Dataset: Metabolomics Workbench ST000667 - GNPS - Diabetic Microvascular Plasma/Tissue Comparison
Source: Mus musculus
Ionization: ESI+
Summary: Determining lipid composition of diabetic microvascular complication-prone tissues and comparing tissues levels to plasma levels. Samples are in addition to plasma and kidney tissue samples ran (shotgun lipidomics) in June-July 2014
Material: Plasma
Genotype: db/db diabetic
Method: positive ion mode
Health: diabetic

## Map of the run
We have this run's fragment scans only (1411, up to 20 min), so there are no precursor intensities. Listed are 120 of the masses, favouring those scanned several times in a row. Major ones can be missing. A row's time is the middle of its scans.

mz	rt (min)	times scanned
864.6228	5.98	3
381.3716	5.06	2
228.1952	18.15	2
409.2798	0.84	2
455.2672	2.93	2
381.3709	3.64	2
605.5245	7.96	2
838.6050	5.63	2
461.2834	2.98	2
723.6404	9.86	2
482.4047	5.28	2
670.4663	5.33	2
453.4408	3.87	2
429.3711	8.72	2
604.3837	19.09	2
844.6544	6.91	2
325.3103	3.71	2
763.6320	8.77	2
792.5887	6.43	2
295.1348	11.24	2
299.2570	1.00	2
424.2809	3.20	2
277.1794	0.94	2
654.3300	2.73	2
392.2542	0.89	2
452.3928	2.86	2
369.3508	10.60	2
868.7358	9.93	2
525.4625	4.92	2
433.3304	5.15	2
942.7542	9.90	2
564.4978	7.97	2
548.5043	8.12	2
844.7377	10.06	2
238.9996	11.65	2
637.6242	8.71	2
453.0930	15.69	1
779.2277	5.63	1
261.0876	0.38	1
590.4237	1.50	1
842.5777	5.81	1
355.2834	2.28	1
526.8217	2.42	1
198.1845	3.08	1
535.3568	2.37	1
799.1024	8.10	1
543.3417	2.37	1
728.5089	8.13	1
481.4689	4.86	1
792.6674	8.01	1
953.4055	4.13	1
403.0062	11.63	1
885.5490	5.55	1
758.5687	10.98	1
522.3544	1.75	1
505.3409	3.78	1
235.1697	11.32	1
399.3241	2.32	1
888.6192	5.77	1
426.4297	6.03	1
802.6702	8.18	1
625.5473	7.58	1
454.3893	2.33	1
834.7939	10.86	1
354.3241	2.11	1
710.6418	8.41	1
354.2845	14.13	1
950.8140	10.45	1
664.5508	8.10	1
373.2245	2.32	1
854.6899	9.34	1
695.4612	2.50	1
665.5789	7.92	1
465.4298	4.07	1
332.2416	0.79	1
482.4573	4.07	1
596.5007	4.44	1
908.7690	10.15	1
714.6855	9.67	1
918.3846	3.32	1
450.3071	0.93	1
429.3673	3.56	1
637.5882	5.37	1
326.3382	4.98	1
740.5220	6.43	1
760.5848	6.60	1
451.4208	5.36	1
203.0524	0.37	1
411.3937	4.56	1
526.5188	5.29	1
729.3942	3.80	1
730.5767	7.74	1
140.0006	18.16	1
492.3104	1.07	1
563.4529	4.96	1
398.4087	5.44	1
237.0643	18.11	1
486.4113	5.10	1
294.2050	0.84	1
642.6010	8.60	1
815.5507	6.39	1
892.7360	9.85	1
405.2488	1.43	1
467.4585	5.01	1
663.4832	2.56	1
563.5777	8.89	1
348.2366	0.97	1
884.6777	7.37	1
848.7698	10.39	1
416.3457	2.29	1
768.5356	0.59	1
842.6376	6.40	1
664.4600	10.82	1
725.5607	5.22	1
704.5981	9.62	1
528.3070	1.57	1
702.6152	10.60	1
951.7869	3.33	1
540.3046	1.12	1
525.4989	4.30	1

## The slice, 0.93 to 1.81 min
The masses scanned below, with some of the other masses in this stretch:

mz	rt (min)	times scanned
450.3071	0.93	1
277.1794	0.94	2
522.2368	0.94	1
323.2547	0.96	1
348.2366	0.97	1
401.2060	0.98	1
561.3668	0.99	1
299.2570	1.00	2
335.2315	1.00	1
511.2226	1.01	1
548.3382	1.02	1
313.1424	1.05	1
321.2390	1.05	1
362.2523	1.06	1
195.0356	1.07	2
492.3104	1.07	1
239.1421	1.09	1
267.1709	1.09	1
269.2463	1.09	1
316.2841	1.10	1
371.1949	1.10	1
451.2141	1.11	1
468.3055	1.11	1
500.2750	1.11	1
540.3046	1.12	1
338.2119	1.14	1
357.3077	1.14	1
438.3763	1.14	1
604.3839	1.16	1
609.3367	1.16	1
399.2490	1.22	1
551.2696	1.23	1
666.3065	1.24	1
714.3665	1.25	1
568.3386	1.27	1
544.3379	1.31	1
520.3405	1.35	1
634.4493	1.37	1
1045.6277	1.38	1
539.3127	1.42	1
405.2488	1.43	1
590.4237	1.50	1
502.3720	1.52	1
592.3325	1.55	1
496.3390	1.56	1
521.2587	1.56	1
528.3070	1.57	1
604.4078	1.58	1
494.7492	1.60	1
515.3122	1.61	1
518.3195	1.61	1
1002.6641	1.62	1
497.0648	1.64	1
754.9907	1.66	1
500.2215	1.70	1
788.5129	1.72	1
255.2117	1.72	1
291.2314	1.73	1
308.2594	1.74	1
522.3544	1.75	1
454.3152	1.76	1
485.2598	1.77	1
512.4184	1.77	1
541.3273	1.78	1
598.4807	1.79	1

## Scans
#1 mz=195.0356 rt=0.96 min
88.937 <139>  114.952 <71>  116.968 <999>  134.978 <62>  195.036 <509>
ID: Likely inorganic or metal-containing ion. This scan alone may not settle the call.

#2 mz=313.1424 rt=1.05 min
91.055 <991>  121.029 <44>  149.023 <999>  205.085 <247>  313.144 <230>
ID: Benzyl butyl phthalate, CCCCOC(=O)c1ccccc1C(=O)OCc1ccccc1 or a close isomer (C19H20O4, [M+H]+). Class: Benzene and substituted derivatives.
Assigned peaks: m/z 313.144 precursor; m/z 149.023 C8H5O3+; m/z 121.029 C7H5O2+; m/z 91.055 C7H7+
Chance of each structure for C19H20O4 [M+H]+: Benzyl butyl phthalate, CCCCOC(=O)c1ccccc1C(=O)OCc1ccccc1: 0.45; something else: 0.55

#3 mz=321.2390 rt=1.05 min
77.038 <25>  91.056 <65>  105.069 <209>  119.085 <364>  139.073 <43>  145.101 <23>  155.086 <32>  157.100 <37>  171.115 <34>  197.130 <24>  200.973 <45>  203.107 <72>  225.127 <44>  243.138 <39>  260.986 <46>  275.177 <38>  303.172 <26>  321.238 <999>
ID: Ion formula probably C18H34NaO3+.
Assigned peaks: m/z 321.238 precursor; m/z 145.101 C11H13+; m/z 139.073 C6H12NaO2+; m/z 119.085 C9H11+; m/z 105.069 C8H9+; m/z 77.038 C6H5+

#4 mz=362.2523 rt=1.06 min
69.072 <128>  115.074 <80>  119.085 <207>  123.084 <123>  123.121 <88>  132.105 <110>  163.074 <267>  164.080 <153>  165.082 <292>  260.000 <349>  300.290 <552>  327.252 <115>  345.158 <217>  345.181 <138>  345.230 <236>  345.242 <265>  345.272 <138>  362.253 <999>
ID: Ion formula probably C18H36NO6+. This spectrum alone may not be enough to confirm it.

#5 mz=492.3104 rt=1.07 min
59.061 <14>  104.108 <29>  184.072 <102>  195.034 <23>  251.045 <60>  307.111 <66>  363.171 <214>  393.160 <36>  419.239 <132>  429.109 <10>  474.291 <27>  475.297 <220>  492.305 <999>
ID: Level 3: LPC 16:2 | C24H46NO7P | [M+H]+. The chain is known only by its carbons and double bonds.
Assigned peaks: m/z 492.305 precursor; m/z 104.108 C5H14NO+

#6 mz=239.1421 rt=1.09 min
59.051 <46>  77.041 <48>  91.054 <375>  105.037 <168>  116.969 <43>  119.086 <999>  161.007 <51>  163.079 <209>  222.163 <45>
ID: Ion formula probably C17H19O+.
Assigned peaks: m/z 119.086 C9H11+; m/z 91.054 C7H7+

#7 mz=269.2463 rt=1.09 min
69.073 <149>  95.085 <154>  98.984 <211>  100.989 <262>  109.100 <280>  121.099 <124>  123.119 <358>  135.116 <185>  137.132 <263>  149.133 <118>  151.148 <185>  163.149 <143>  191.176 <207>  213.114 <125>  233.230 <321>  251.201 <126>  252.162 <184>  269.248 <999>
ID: Composition C17H33O2+; not identified further. This scan alone may not settle the call.

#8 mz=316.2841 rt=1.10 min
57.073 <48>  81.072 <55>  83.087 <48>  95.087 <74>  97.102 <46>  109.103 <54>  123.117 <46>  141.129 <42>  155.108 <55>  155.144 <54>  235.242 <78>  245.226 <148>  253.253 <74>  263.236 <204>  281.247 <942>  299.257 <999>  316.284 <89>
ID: Ion C18H38NO3+, likely [M+NH4]+ of C18H34O3; structure open. Class: Fatty Acyls.
Assigned peaks: m/z 316.284 precursor; m/z 299.257 C18H35O3+ (NH3 lost); m/z 281.247 C18H33O2+ (H2O + NH3 lost); m/z 263.236 C18H31O+ (2 H2O + NH3 lost); m/z 253.253 C17H33O+ (CH5NO2 lost); m/z 245.226 C18H29+; m/z 235.242 C17H31+; m/z 155.144 C10H19O+; m/z 141.129 C9H17O+; m/z 123.117 C9H15+; m/z 97.102 C7H13+
Chance of each structure for C18H34O3 [M+NH4]+: 10-Oxooctadecanoic acid, CCCCCCCCC(=O)CCCCCCCCC(=O)O: 0.19; FA 18:1+1O, CCCCCCCCC1OC1CCCCCCCC(=O)O: 0.13; 9-Oxooctadecanoic acid, CCCCCCCCCC(=O)CCCCCCCC(=O)O: 0.10; 8-oxo-octadecanoic acid, CCCCCCCCCCC(=O)CCCCCCC(=O)O: 0.03; 12-Oxooctadecanoic acid, CCCCCCC(=O)CCCCCCCCCCC(=O)O: 0.03; something else: 0.52

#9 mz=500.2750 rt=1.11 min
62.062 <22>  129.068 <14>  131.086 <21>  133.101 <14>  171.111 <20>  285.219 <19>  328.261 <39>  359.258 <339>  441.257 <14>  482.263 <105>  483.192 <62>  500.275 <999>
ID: LPE 20:5, C25H42NO7P, [M+H]+; lysophosphatidylethanolamine by its class-specific fragments.
Assigned peaks: m/z 500.275 precursor; m/z 359.258 C23H35O3+; m/z 133.101 C10H13+; m/z 131.086 C10H11+

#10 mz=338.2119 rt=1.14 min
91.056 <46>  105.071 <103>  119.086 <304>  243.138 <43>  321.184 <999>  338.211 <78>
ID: Composition C22H28NO2+; not identified further.
Assigned peaks: m/z 338.211 precursor; m/z 321.184 C22H25O2+ (NH3 lost); m/z 243.138 C16H19O2+ (C6H9N lost); m/z 119.086 C9H11+; m/z 105.071 C8H9+

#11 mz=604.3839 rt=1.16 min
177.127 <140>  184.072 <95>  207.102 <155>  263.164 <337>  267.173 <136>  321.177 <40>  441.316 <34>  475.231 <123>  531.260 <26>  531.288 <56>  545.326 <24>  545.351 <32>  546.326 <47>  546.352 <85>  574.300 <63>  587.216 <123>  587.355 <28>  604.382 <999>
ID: Tentatively Cc1cc(CCC(=O)OCCOCCOCCOC(=O)CCc2cc(C)c(O)c(C(C)(C)C)c2)cc(C(C)(C)C)c1O (C34H50O8, [M+NH4]+). Class: Benzene and substituted derivatives.
Assigned peaks: m/z 604.382 precursor; m/z 545.351 C32H49O7+ (C2H5NO lost); m/z 475.231 C26H35O8+; m/z 441.316 C32H41O+; m/z 263.164 C16H23O3+; m/z 207.102 C12H15O3+; m/z 177.127 C12H17O+
Chance of each structure for C34H50O8 [M+NH4]+: Cc1cc(CCC(=O)OCCOCCOCCOC(=O)CCc2cc(C)c(O)c(C(C)(C)C)c2)cc(C(C)(C)C)c1O: 0.63; something else: 0.37

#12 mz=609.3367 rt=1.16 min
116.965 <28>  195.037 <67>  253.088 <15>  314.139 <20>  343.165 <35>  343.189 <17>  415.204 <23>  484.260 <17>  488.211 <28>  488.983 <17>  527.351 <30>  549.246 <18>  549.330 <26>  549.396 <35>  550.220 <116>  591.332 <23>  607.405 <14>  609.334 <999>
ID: Appears at about the same time as scan 11, and together they fit one molecule, C34H50O8, as [M+NH4]+ there and [M+Na]+ here. Without that clue: Losses from the precursor: H2O to 591.332.

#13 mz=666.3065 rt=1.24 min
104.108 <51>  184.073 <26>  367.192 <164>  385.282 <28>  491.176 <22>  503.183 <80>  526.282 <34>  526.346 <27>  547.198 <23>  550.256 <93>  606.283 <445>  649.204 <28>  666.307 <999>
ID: Fragments with one fitting formula: 104.108 C5H14NO+. Tentative formulas, best first: C40H44NO8+ 0.19.

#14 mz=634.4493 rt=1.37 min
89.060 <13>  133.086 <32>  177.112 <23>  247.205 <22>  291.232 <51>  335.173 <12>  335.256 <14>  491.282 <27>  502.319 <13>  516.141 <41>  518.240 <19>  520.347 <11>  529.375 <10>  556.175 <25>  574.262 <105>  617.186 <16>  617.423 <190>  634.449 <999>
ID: Losses from the precursor: NH3 to 617.423. Fragments with one fitting formula: 89.060 C4H9O2+.

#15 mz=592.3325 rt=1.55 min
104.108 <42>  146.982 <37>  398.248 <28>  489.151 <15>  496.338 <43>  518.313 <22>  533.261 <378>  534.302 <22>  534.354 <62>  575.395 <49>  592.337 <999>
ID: Ion formula probably C30H52NNaO7P+.

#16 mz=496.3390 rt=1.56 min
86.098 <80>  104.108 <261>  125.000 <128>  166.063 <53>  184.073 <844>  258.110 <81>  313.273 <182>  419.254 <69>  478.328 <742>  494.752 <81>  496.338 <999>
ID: Level 3: LPC 16:0 | C24H50NO7P | [M+H]+.
Assigned peaks: m/z 496.338 precursor; m/z 478.328 C24H49NO6P+ (H2O lost); m/z 419.254 C21H40O6P+; m/z 313.273 C19H37O3+; m/z 258.110 C8H21NO6P+; m/z 184.073 C5H15NO4P+; m/z 166.063 C5H13NO3P+; m/z 125.000 C2H6O4P+; m/z 104.108 C5H14NO+

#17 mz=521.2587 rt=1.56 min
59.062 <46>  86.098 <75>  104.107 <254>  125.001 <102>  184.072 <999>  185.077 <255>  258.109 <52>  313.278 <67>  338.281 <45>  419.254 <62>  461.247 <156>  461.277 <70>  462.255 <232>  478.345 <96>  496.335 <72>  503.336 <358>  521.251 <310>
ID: Fragments with one fitting formula: 104.107 C5H14NO+, 86.098 C5H12N+.

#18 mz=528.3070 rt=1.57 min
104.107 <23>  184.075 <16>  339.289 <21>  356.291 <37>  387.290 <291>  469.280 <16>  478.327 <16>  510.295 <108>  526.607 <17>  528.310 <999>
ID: Composition C27H47NO7P+; not identified further. Class: Glycerophospholipids.
Assigned peaks: m/z 528.310 precursor; m/z 387.290 C25H39O3+; m/z 339.289 C21H39O3+; m/z 184.075 C12H10NO+; m/z 104.107 C5H14NO+

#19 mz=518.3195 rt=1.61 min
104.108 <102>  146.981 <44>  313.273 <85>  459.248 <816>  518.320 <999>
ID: Elutes with scan 16, and the two masses fit one molecule, C24H50NO7P, as [M+H]+ there and [M+Na]+ here. [M+Na]+ of LPC 16:0, C24H50NO7P; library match, given at the level the spectrum supports. The spectrum gives chain length, not branching or attachment site. Compound class: lysophosphatidylcholine.
Assigned peaks: m/z 518.320 precursor; m/z 459.248 C21H41NaO7P+ (C3H9N lost); m/z 313.273 C19H37O3+; m/z 146.981 C2H5NaO4P+; m/z 104.108 C5H14NO+

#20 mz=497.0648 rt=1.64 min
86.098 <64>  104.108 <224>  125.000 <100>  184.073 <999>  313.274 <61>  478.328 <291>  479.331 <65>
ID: Fragments with one fitting formula: 104.108 C5H14NO+, 86.098 C5H12N+.

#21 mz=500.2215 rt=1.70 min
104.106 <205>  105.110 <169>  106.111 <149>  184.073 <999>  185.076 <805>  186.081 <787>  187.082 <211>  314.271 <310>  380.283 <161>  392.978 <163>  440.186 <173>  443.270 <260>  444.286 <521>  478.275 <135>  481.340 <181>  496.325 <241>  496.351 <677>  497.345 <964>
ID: Fragments with one fitting formula: 104.106 C5H14NO+.

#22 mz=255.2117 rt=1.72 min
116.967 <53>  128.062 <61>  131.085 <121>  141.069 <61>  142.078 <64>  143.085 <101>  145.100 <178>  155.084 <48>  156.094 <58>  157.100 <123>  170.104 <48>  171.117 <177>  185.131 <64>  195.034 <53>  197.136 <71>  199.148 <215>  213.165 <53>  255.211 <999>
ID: Ion formula probably C19H27+. This spectrum alone may not be enough to confirm it.
Assigned peaks: m/z 255.211 precursor; m/z 213.165 C16H21+ (C3H6 lost); m/z 199.148 C15H19+ (C4H8 lost); m/z 171.117 C13H15+ (C6H12 lost); m/z 156.094 C12H12+•; m/z 143.085 C11H11+; m/z 142.078 C11H10+•; m/z 131.085 C10H11+; m/z 128.062 C10H8+•

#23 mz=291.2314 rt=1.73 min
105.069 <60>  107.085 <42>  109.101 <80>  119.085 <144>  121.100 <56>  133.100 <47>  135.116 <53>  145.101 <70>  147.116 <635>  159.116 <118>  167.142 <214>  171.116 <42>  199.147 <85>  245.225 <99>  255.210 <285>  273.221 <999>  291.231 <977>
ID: Composition C19H31O2+; not identified further.
Assigned peaks: m/z 291.231 precursor; m/z 273.221 C19H29O+ (H2O lost); m/z 255.210 C19H27+ (2 H2O lost); m/z 167.142 C11H19O+; m/z 147.116 C11H15+; m/z 145.101 C11H13+; m/z 133.100 C10H13+; m/z 121.100 C9H13+; m/z 119.085 C9H11+; m/z 109.101 C8H13+; m/z 107.085 C8H11+; m/z 105.069 C8H9+

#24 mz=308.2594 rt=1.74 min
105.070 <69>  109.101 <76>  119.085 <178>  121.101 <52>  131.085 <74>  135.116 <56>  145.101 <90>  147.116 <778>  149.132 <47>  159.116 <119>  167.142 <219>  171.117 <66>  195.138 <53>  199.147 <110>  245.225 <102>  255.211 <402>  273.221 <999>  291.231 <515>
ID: Composition C19H34NO2+; not identified further.
Assigned peaks: m/z 291.231 C19H31O2+ (NH3 lost); m/z 273.221 C19H29O+ (H2O + NH3 lost); m/z 255.211 C19H27+ (2 H2O + NH3 lost); m/z 245.225 C18H29+ (CH5NO2 lost); m/z 195.138 C12H19O2+; m/z 159.116 C12H15+; m/z 149.132 C11H17+; m/z 147.116 C11H15+; m/z 145.101 C11H13+; m/z 135.116 C10H15+; m/z 131.085 C10H11+; m/z 121.101 C9H13+; m/z 119.085 C9H11+; m/z 109.101 C8H13+; m/z 105.070 C8H9+

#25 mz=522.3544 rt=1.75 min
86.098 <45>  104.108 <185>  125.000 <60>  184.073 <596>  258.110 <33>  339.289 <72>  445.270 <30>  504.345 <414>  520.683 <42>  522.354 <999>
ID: Lipid: LPC 18:1 (C26H52NO7P, [M+H]+).
Assigned peaks: m/z 522.354 precursor; m/z 504.345 C26H51NO6P+ (H2O lost); m/z 445.270 C23H42O6P+; m/z 339.289 C21H39O3+; m/z 258.110 C8H21NO6P+; m/z 184.073 C5H15NO4P+; m/z 125.000 C2H6O4P+; m/z 104.108 C5H14NO+; m/z 86.098 C5H12N+

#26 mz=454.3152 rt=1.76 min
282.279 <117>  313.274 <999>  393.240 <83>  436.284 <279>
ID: Tentative formulas, best first: C25H44NO6+ 0.59. Under C25H44NO6+: assigned product ions: 313.274 C19H37O3+, 282.279 C18H36NO+.

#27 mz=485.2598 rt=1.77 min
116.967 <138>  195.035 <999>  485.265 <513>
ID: Ion formula probably C23H43NaO7P+. Another ion of the same compound would help confirm this.

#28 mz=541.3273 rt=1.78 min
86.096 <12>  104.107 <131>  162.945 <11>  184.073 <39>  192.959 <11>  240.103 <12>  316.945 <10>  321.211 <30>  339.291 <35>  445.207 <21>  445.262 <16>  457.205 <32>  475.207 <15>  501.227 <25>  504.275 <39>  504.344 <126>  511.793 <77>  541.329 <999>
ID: Fragments with one fitting formula: 104.107 C5H14NO+, 86.096 C5H12N+.

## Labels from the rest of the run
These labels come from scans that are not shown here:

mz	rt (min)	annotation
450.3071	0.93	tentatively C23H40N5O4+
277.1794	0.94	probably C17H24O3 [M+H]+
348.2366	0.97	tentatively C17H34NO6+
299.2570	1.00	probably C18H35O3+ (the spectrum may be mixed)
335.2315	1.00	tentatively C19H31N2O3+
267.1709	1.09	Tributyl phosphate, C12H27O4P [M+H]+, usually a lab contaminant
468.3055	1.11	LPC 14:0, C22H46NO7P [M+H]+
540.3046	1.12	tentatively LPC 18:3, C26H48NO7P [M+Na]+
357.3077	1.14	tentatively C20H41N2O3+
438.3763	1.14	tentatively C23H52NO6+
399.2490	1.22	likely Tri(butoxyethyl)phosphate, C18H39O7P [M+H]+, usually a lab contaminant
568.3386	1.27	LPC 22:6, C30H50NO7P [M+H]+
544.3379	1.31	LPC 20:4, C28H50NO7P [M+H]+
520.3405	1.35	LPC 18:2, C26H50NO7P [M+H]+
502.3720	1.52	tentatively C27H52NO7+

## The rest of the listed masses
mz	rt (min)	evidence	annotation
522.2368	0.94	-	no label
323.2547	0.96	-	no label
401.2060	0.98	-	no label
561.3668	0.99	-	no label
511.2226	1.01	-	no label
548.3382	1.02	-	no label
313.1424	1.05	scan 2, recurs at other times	Benzyl butyl phthalate or an isomer, C19H20O4 [M+H]+, usually a lab contaminant (perhaps background, or a peak's tail)
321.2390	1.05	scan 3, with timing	probably [M+Na]+ of the molecule that gives 316.2841 (C18H34O3)
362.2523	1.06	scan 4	tentatively C18H36NO6+
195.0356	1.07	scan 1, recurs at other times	probably an inorganic or metal-containing ion (perhaps background, or a peak's tail)
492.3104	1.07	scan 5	LPC 16:2, C24H46NO7P [M+H]+
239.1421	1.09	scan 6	tentatively C17H19O+
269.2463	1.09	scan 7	probably C17H33O2+
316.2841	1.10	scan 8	probably C18H34O3 [M+NH4]+
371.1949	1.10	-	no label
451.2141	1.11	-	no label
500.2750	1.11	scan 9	LPE 20:5, C25H42NO7P [M+H]+
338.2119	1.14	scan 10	C22H28NO2+
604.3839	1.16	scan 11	tentatively Cc1cc(CCC(=O)OCCOCCOCCOC(=O)CCc2cc(C)c(O)c(C(C)(C)C)c2)cc(C(C)(C)C)c1O, C34H50O8 [M+NH4]+, usually a lab contaminant
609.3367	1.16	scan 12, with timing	probably [M+Na]+ of the molecule that gives 604.3839 (C34H50O8), usually a lab contaminant
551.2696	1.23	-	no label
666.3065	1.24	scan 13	no label
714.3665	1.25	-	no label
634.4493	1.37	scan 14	no label
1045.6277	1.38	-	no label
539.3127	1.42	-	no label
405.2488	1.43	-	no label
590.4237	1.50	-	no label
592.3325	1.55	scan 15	tentatively C30H52NNaO7P+
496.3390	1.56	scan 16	LPC 16:0, C24H50NO7P [M+H]+
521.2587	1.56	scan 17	no label
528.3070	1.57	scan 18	C27H47NO7P+
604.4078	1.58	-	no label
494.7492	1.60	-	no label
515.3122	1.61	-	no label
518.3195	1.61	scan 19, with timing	probably [M+Na]+ of the molecule that gives 496.3390 (LPC 16:0)
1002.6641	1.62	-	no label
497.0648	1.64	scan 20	no label
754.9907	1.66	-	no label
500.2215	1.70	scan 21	no label
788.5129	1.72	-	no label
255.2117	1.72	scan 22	tentatively C19H27+
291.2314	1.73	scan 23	C19H31O2+
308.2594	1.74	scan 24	C19H34NO2+
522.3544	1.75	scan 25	LPC 18:1, C26H52NO7P [M+H]+
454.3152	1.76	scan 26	no label
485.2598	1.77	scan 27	tentatively C23H43NaO7P+
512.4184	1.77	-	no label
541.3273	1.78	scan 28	no label
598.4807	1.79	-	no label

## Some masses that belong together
- At 1.10 min, 2 masses probably come from one molecule, C18H34O3: 316.2841 [M+NH4]+ and 321.2390 [M+Na]+.
- At 1.16 min, 2 masses probably come from one molecule, tentatively Cc1cc(CCC(=O)OCCOCCOCCOC(=O)CCc2cc(C)c(O)c(C(C)(C)C)c2)cc(C(C)(C)C)c1O (C34H50O8), usually a lab contaminant: 604.3839 [M+NH4]+ and 609.3367 [M+Na]+.
- At 1.56 min, 2 masses probably come from one molecule, LPC 16:0 (C24H50NO7P): 496.3390 [M+H]+ and 518.3195 [M+Na]+.